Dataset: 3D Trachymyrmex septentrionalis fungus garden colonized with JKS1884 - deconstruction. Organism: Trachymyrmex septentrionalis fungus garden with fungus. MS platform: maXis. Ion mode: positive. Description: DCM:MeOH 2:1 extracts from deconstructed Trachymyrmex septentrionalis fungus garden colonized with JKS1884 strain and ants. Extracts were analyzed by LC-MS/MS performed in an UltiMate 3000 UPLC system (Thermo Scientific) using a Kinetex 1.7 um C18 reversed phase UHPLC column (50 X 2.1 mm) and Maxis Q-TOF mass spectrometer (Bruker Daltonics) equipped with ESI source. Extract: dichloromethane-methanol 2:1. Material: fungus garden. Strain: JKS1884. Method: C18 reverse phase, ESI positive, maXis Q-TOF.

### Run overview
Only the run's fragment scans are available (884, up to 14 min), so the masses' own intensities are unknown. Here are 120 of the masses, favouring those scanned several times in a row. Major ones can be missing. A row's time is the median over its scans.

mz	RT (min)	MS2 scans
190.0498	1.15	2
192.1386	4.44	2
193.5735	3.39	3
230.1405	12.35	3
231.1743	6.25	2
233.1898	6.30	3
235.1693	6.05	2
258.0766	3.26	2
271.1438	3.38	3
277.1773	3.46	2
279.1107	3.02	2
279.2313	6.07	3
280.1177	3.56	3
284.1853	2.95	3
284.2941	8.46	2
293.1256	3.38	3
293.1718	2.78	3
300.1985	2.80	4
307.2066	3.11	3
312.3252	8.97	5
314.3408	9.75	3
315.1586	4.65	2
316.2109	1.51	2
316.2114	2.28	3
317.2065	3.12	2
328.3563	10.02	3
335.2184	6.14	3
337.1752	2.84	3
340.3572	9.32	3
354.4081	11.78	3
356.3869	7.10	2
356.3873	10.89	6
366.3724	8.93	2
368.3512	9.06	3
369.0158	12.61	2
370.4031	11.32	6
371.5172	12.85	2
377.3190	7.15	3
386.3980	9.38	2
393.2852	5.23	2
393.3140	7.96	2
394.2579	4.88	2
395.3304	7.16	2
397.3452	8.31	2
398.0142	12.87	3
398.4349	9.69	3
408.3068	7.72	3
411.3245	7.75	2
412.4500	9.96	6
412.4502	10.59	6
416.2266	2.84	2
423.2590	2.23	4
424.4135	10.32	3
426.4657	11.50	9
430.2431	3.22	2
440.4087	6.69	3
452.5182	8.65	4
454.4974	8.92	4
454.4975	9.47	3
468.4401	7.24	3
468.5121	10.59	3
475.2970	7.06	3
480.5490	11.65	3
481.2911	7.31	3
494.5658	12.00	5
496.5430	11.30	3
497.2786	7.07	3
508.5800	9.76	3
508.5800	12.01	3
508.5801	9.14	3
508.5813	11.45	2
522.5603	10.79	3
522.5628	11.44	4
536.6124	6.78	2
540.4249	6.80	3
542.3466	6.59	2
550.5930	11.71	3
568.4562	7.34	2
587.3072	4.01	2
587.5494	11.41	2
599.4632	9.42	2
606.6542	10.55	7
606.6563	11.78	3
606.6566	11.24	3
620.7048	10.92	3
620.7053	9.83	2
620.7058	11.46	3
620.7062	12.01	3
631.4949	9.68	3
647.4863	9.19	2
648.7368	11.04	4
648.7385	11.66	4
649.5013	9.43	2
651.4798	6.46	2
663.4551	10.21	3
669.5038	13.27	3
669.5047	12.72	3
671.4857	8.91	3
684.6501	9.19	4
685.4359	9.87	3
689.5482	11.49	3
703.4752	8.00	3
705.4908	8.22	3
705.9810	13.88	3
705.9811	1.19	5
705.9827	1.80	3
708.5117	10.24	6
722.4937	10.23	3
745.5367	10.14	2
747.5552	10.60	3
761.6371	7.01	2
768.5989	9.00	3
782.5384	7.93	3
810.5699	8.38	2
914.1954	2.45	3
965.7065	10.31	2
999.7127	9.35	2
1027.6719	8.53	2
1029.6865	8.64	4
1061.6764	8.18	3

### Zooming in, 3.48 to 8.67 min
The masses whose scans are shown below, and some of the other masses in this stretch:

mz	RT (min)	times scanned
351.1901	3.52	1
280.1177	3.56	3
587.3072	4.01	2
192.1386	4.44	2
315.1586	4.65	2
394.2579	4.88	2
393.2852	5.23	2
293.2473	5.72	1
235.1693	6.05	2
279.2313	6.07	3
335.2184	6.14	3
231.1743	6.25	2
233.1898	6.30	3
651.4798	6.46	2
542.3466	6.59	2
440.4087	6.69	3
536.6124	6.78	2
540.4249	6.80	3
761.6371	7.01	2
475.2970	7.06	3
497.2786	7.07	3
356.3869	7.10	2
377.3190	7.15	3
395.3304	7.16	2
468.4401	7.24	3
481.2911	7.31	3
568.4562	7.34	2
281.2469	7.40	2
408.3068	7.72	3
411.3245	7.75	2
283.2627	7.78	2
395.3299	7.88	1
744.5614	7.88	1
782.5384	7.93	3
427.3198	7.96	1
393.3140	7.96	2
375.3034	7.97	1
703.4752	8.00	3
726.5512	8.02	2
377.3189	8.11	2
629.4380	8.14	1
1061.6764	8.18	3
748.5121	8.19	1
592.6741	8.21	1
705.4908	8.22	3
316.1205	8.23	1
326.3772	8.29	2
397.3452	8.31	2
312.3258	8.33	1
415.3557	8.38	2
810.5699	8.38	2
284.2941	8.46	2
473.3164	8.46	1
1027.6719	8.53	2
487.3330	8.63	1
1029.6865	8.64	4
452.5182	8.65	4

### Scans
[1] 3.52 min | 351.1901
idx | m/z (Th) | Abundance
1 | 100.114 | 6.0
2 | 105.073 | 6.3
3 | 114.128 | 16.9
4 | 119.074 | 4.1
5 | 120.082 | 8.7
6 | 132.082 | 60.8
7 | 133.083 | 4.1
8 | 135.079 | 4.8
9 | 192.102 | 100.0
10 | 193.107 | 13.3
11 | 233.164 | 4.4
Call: Ion C18H27N2O5+, likely [M+H]+ of C18H26N2O5; structure open. Estimated probability 0.93. Class: Carboxylic acids and derivatives.
Annotated peaks:
- 114.128 C7H16N+
- 120.082 C8H10N+
- 132.082 C9H10N+
- 192.102 C11H14NO2+ (loss of C7H13NO3)
- 233.164 C14H21N2O+ (loss of C4H6O4)
Candidates for C18H26N2O5 [M+H]+, with the chance of each:
- CC(C)CC(NC(=O)C(Cc1ccccc1)NCCC(=O)O)C(=O)O 37%
- not listed 63%

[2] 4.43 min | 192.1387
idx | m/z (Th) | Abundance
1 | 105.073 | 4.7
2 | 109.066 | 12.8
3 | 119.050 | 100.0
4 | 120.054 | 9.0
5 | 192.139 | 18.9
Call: Composition C12H18NO+; not identified further. Estimated probability 1.00. Class: Benzene and substituted derivatives.
Annotated peaks:
- 119.050 C8H7O+ (loss of C4H11N)
- 192.139 precursor

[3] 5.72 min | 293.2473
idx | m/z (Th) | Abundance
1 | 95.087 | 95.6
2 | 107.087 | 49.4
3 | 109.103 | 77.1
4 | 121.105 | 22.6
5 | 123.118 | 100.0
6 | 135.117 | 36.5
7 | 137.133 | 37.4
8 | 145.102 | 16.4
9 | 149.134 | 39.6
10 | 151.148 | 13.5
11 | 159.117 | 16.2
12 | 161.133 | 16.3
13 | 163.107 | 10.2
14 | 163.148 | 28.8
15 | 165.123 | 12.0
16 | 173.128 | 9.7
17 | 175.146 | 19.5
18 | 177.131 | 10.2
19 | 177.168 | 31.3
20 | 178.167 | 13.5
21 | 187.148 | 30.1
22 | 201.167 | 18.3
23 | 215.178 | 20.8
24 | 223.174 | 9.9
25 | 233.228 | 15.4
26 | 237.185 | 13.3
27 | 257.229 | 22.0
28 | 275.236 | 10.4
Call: Composition C19H33O2+; not identified further. Estimated probability 1.00.
Annotated peaks:
- 107.087 C8H11+ (loss of C11H22O2)
- 123.118 C9H15+ (loss of C10H18O2)
- 135.117 C10H15+ (loss of C9H18O2)
- 137.133 C10H17+ (loss of C9H16O2)
- 145.102 C11H13+
- 149.134 C11H17+ (loss of C8H16O2)
- 151.148 C11H19+ (loss of C8H14O2)
- 159.117 C12H15+
- 161.133 C12H17+ (loss of C7H16O2)
- 163.148 C12H19+ (loss of C7H14O2)
- 233.228 C17H29+ (loss of C2H4O2)
- 237.185 C15H25O2+ (loss of C4H8)
- 275.236 C19H31O+ (loss of H2O)
Candidates for C19H32O2 [M+H]+, with the chance of each:
- CC(=O)OC1CCC2C3CCC(C)C(C)(C)C3CCC12C 9%
- CC12CCC3C(CCC4CCCC(O)C43C)C1CCC2O 6%
- Androstane-3,17-diol, CC12CCC3C(CCC4CC(O)CCC43C)C1CCC2O 5%
- not listed 80%

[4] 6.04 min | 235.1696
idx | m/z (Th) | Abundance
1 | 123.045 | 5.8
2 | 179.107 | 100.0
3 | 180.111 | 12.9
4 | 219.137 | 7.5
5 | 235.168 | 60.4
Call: C15H22O2, seen as [M+H]+; assigned to 3,5-Ditert-butyl-4-hydroxybenzaldehyde, CC(C)(C)c1cc(C=O)cc(C(C)(C)C)c1O. Estimated probability 0.91.
Annotated peaks:
- 123.045 C7H7O2+ (loss of C8H16)
- 179.107 C11H15O2+ from *c1cc(C=O)cc(C(C)(C)C)c1O
- 235.168 precursor
Candidates for C15H22O2 [M+H]+, with the chance of each:
- 3,5-Ditert-butyl-4-hydroxybenzaldehyde, CC(C)(C)c1cc(C=O)cc(C(C)(C)C)c1O 91%
- 3,5-Di-tert-butylsalicylaldehyde, CC(C)(C)c1cc(C=O)c(O)c(C(C)(C)C)c1 5%
- not listed 4%

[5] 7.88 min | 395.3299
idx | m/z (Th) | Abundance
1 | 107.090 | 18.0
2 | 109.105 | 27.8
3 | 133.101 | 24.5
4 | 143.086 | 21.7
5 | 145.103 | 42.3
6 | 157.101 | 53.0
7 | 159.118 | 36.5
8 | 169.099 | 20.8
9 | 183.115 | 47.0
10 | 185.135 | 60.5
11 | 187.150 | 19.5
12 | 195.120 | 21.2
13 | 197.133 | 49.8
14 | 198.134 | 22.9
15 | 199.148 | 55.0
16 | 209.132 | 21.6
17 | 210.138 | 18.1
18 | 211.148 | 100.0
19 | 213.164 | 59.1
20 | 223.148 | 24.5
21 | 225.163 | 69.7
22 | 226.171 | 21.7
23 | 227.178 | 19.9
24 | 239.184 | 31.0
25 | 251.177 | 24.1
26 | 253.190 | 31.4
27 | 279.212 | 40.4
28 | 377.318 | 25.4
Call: Composition C28H43O+; not identified further.

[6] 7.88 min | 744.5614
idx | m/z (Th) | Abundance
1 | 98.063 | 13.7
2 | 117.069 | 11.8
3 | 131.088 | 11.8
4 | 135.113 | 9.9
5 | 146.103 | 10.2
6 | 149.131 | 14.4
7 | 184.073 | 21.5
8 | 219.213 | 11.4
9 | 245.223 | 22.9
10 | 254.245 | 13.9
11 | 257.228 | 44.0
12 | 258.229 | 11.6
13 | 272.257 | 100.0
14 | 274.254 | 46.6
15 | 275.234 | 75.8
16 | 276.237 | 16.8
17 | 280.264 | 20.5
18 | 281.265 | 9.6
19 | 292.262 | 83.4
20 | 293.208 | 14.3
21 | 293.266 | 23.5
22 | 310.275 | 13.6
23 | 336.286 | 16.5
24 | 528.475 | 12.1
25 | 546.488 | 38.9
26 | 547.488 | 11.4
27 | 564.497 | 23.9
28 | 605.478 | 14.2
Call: Tentative composition C41H78NO10+. This scan alone may not settle the call.

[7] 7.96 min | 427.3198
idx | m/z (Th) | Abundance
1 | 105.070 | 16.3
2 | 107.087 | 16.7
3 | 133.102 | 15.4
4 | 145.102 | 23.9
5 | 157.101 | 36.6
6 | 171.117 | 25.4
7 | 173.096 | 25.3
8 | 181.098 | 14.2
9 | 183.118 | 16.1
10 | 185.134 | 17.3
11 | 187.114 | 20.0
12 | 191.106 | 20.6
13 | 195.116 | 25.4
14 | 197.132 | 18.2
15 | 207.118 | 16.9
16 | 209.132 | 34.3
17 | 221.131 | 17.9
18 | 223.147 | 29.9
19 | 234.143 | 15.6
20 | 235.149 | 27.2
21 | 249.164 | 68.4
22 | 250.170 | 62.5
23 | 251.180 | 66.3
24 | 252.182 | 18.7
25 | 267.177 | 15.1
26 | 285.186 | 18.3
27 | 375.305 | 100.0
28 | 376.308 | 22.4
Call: Composition C28H43O3+; not identified further. This scan alone may not settle the call.

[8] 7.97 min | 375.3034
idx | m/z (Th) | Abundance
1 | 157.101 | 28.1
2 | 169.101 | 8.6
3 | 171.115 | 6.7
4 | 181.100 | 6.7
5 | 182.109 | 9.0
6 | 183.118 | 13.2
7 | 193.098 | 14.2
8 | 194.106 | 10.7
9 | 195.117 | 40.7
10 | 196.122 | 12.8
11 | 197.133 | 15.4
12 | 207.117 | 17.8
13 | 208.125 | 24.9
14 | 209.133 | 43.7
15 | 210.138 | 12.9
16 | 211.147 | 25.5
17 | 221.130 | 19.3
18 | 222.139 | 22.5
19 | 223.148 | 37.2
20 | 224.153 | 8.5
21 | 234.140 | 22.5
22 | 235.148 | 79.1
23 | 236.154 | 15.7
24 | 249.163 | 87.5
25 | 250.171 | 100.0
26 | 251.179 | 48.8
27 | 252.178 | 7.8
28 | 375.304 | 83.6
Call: Composition C28H39+; not identified further. This scan alone may not settle the call. Estimated probability 0.90.
Annotated peaks:
- 157.101 C12H13+
- 169.101 C13H13+
- 183.118 C14H15+ (loss of C14H24)
- 195.117 C15H15+ (loss of C13H24)
- 197.133 C15H17+ (loss of C13H22)
- 207.117 C16H15+ (loss of C12H24)
- 208.125 C16H16+•
- 209.133 C16H17+ (loss of C12H22)
- 223.148 C17H19+ (loss of C11H20)
- 234.140 C18H18+•
- 235.148 C18H19+ (loss of C10H20)
- 249.163 C19H21+ (loss of C9H18)
- 250.171 C19H22+•
- 251.179 C19H23+ (loss of C9H16)
- 375.304 precursor

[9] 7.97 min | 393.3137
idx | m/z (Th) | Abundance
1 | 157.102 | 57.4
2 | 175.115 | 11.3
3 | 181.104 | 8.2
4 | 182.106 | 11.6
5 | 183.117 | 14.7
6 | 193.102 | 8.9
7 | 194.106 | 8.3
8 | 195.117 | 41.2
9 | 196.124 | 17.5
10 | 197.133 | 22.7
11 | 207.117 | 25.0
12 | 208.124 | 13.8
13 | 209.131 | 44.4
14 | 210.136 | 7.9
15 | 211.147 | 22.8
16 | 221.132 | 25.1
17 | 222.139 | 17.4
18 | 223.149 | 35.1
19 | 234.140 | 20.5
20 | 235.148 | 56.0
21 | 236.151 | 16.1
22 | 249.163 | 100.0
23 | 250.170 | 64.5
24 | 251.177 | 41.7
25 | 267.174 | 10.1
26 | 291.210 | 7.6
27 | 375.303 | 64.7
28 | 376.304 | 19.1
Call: Tentative composition C28H41O+. Estimated probability 0.86.
Annotated peaks:
- 183.117 C14H15+
- 193.102 C15H13+
- 195.117 C15H15+ (loss of C13H26O)
- 196.124 C15H16+•
- 197.133 C15H17+ (loss of C13H24O)
- 207.117 C16H15+ (loss of C12H26O)
- 208.124 C16H16+•
- 221.132 C17H17+ (loss of C11H24O)
- 223.149 C17H19+ (loss of C11H22O)
- 234.140 C18H18+•
- 235.148 C18H19+ (loss of C10H22O)
- 249.163 C19H21+ (loss of C9H20O)
- 267.174 C19H23O+ (loss of C9H18)
- 291.210 C22H27+ (loss of C6H14O)
- 375.303 C28H39+ (loss of H2O)

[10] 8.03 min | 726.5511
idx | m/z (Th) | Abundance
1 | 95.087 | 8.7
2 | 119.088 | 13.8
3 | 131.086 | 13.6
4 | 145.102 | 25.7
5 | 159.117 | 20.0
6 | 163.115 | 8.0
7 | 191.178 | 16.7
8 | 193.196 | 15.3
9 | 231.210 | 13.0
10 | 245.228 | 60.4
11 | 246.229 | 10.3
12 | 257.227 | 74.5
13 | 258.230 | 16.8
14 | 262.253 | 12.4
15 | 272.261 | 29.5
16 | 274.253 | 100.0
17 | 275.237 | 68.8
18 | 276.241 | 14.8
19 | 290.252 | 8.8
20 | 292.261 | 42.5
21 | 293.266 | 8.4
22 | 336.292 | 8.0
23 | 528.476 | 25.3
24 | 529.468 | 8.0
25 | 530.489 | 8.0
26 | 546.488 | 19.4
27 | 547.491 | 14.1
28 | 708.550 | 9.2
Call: Ion C41H76NO9+, likely [M+H]+ of C41H75NO9; structure open. Estimated probability 0.95.
Annotated peaks:
- 131.086 C10H11+
- 145.102 C11H13+
- 159.117 C12H15+
- 193.196 C14H25+
- 245.228 C18H29+
- 257.227 C19H29+
- 262.253 C18H32N+
- 274.253 C19H32N+
- 275.237 C19H31O+
- 546.488 C35H64NO3+ (loss of C6H12O6)

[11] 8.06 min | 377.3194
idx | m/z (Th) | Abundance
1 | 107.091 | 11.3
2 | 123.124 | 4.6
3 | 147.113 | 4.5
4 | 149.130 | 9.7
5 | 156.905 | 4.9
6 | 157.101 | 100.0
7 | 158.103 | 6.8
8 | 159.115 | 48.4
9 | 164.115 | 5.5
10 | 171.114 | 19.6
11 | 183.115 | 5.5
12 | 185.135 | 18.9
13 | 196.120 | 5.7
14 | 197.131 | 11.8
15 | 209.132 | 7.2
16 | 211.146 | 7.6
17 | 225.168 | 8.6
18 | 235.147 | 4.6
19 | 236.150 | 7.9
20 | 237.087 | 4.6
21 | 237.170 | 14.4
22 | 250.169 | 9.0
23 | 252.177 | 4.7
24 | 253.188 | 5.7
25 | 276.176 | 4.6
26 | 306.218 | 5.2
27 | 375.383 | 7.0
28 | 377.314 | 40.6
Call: Composition C28H41+; not identified further. This scan alone may not settle the call.

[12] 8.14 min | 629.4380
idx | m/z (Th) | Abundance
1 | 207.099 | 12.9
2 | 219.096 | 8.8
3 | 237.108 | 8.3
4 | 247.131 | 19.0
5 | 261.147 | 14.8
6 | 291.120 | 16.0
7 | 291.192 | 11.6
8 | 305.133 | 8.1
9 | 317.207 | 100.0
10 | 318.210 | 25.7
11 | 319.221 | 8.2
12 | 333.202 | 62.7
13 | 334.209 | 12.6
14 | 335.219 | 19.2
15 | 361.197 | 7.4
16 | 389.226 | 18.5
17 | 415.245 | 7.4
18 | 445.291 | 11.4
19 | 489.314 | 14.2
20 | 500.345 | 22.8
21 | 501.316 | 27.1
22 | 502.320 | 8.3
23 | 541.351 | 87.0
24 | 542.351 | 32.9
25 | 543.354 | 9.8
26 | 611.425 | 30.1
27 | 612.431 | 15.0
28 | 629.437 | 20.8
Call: No confident match or formula.

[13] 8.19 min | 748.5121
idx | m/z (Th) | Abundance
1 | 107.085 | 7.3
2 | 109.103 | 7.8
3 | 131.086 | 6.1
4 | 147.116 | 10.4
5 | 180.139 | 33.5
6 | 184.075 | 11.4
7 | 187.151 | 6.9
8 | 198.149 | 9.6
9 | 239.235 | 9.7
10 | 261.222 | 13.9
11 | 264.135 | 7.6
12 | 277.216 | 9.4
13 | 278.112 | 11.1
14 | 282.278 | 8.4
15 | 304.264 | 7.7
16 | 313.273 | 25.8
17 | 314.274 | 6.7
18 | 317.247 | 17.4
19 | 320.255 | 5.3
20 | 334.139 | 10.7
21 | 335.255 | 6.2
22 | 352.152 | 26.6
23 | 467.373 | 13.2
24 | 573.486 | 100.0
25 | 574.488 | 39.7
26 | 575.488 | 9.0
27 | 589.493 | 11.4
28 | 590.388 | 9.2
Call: Tentative composition C39H75NO10P+. Estimated probability 0.55.
Annotated peaks:
- 107.085 C8H11+
- 131.086 C10H11+
- 147.116 C11H15+
- 180.139 C11H18NO+
- 198.149 C11H20NO2+
- 261.222 C18H29O+
- 264.135 C11H23NO4P+
- 277.216 C18H29O2+
- 304.264 C20H34NO+
- 313.273 C19H37O3+
- 317.247 C21H33O2+
- 352.152 C14H27NO7P+
- 467.373 C28H51O5+
- 573.486 C37H65O4+

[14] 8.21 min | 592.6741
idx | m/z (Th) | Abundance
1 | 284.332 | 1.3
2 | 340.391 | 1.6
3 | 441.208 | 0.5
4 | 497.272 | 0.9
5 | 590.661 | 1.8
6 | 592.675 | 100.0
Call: Ion C41H86N+, likely [M+H]+ of C41H85N; structure open.

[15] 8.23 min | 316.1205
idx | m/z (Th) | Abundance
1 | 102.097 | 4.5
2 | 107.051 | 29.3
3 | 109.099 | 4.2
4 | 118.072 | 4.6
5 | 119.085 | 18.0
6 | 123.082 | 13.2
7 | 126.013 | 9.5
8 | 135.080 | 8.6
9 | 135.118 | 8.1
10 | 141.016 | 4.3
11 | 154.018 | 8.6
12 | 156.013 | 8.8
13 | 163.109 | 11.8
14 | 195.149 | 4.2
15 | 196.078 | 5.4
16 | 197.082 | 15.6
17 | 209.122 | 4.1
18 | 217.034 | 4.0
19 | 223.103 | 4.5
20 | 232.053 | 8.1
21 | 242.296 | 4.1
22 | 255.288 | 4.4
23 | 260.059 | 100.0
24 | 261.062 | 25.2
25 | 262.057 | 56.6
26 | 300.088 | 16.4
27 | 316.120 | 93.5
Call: Tentative composition C17H19ClN3O+. This scan alone may not settle the call.

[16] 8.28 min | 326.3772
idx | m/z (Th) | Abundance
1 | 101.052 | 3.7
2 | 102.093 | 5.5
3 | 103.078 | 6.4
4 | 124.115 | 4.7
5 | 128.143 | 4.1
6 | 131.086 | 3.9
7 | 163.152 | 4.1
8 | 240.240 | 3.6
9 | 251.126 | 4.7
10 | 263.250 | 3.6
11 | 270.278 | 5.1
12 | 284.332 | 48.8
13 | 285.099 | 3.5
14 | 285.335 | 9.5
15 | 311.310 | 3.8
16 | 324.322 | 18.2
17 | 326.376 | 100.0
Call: Losses from the precursor: C3H6 to 284.332. Small ions: 128.143 C8H18N+.

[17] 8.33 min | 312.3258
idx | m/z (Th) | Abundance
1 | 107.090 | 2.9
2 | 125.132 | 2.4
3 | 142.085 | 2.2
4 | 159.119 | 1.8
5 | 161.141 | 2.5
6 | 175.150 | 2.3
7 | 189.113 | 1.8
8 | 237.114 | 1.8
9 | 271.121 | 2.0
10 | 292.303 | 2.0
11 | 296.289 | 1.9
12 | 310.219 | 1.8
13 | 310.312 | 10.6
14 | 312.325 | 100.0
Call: Tentative composition C20H42NO+.

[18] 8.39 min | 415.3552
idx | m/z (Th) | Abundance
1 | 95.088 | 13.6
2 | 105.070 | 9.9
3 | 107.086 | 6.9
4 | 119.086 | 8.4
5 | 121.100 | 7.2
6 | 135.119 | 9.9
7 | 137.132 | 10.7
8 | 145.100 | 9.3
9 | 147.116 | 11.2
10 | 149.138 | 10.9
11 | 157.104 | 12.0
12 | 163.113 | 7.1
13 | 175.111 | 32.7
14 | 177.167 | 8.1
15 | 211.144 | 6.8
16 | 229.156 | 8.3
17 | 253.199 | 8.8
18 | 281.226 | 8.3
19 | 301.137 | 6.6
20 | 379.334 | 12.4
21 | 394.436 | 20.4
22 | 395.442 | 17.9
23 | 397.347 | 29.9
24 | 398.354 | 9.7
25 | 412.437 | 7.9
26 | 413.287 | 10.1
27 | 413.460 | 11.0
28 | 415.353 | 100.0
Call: Losses from the precursor: H2O to 397.347, 2 H2O to 379.334. Small ions: 163.113 C11H15O+, 137.132 C10H17+, 119.086 C9H11+, 107.086 C8H11+, 105.070 C8H9+.

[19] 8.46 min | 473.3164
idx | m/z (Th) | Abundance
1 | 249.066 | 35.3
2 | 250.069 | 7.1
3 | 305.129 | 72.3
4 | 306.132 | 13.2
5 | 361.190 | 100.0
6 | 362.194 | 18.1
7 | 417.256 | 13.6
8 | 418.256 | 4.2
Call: Tentative formulas, best first: C31H41N2O2+, score 0.13. Losses from the precursor: C4H8 to 417.256.

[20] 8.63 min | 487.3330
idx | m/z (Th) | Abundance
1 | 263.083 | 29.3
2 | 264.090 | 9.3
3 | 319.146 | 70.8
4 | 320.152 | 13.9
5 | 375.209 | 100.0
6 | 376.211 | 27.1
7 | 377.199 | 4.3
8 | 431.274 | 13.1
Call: Ion C30H48O3P+, likely [M+H]+ of C30H47O3P; structure open. Estimated probability 0.93.
Annotated peaks:
- 263.083 C14H16O3P+
- 319.146 C18H24O3P+ (loss of C12H24)
- 375.209 C22H32O3P+ (loss of C8H16)
- 431.274 C26H40O3P+ (loss of C4H8)
Candidates for C30H47O3P [M+H]+, with the chance of each:
- CCP(=O)(Oc1ccc(C(C)(C)C)cc1C(C)(C)C)Oc1ccc(C(C)(C)C)cc1C(C)(C)C (in silico) 8%
- bis(2,4-ditert-butyl-6-methylphenyl) hydrogen phosphite, Cc1cc(C(C)(C)C)cc(C(C)(C)C)c1OP(O)Oc1c(C)cc(C(C)(C)C)cc1C(C)(C)C 6%
- bis(2,4-ditert-butylphenyl) ethyl phosphite, CCOP(Oc1ccc(C(C)(C)C)cc1C(C)(C)C)Oc1ccc(C(C)(C)C)cc1C(C)(C)C 4%
- bis(2,6-ditert-butyl-4-methylphenyl) hydrogen phosphite, Cc1cc(C(C)(C)C)c(OP(O)Oc2c(C(C)(C)C)cc(C)cc2C(C)(C)C)c(C(C)(C)C)c1 4%
- not listed 78%

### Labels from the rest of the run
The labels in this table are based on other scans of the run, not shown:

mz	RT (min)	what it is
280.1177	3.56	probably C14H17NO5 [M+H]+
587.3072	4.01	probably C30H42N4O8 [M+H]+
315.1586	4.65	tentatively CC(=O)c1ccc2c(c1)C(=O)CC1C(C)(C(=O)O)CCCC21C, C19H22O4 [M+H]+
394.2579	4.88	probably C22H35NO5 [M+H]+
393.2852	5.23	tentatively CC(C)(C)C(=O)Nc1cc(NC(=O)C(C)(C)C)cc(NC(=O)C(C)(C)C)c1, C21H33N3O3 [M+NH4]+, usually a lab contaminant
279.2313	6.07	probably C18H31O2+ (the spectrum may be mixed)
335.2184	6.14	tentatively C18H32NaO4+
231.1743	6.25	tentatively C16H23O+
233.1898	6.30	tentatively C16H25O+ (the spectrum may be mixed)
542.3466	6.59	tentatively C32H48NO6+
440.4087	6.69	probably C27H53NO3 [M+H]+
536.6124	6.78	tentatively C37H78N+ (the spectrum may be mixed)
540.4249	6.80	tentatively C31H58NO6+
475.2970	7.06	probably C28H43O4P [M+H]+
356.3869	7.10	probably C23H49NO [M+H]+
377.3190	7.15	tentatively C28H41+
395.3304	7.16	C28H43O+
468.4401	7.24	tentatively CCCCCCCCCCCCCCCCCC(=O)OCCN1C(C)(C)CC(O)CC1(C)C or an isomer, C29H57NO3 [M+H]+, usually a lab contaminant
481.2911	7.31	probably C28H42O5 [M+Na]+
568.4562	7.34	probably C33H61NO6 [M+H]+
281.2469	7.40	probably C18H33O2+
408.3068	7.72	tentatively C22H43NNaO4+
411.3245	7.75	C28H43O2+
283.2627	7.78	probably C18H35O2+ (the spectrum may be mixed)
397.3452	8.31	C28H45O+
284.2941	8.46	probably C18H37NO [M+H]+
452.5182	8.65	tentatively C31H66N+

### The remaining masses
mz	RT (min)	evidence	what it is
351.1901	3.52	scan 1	probably C18H26N2O5 [M+H]+
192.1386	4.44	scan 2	C12H18NO+
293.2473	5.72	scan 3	C19H33O2+
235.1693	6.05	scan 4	3,5-Ditert-butyl-4-hydroxybenzaldehyde, C15H22O2 [M+H]+, usually a lab contaminant
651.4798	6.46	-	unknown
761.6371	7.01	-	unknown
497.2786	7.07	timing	probably [M+Na]+ of the molecule that gives 475.2970 (C28H43O4P)
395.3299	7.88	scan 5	probably C28H43O+
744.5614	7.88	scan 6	tentatively C41H78NO10+
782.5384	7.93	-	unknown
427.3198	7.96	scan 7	probably C28H43O3+
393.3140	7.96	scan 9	tentatively C28H41O+
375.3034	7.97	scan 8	probably C28H39+
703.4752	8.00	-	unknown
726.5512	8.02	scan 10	probably C41H75NO9 [M+H]+
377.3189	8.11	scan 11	probably C28H41+
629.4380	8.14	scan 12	unknown
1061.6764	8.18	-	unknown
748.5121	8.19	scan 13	tentatively C39H75NO10P+
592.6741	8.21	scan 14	probably C41H85N [M+H]+
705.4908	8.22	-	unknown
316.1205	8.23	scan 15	tentatively C17H19ClN3O+
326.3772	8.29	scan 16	unknown
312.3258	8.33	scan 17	tentatively C20H42NO+
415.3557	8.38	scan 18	unknown
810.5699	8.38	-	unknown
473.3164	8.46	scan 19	unknown
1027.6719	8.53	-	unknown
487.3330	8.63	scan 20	probably C30H47O3P [M+H]+
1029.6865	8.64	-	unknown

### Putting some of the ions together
- At 7.06 min, 2 masses probably come from one molecule, C28H43O4P: 475.2970 [M+H]+ and 497.2786 [M+Na]+.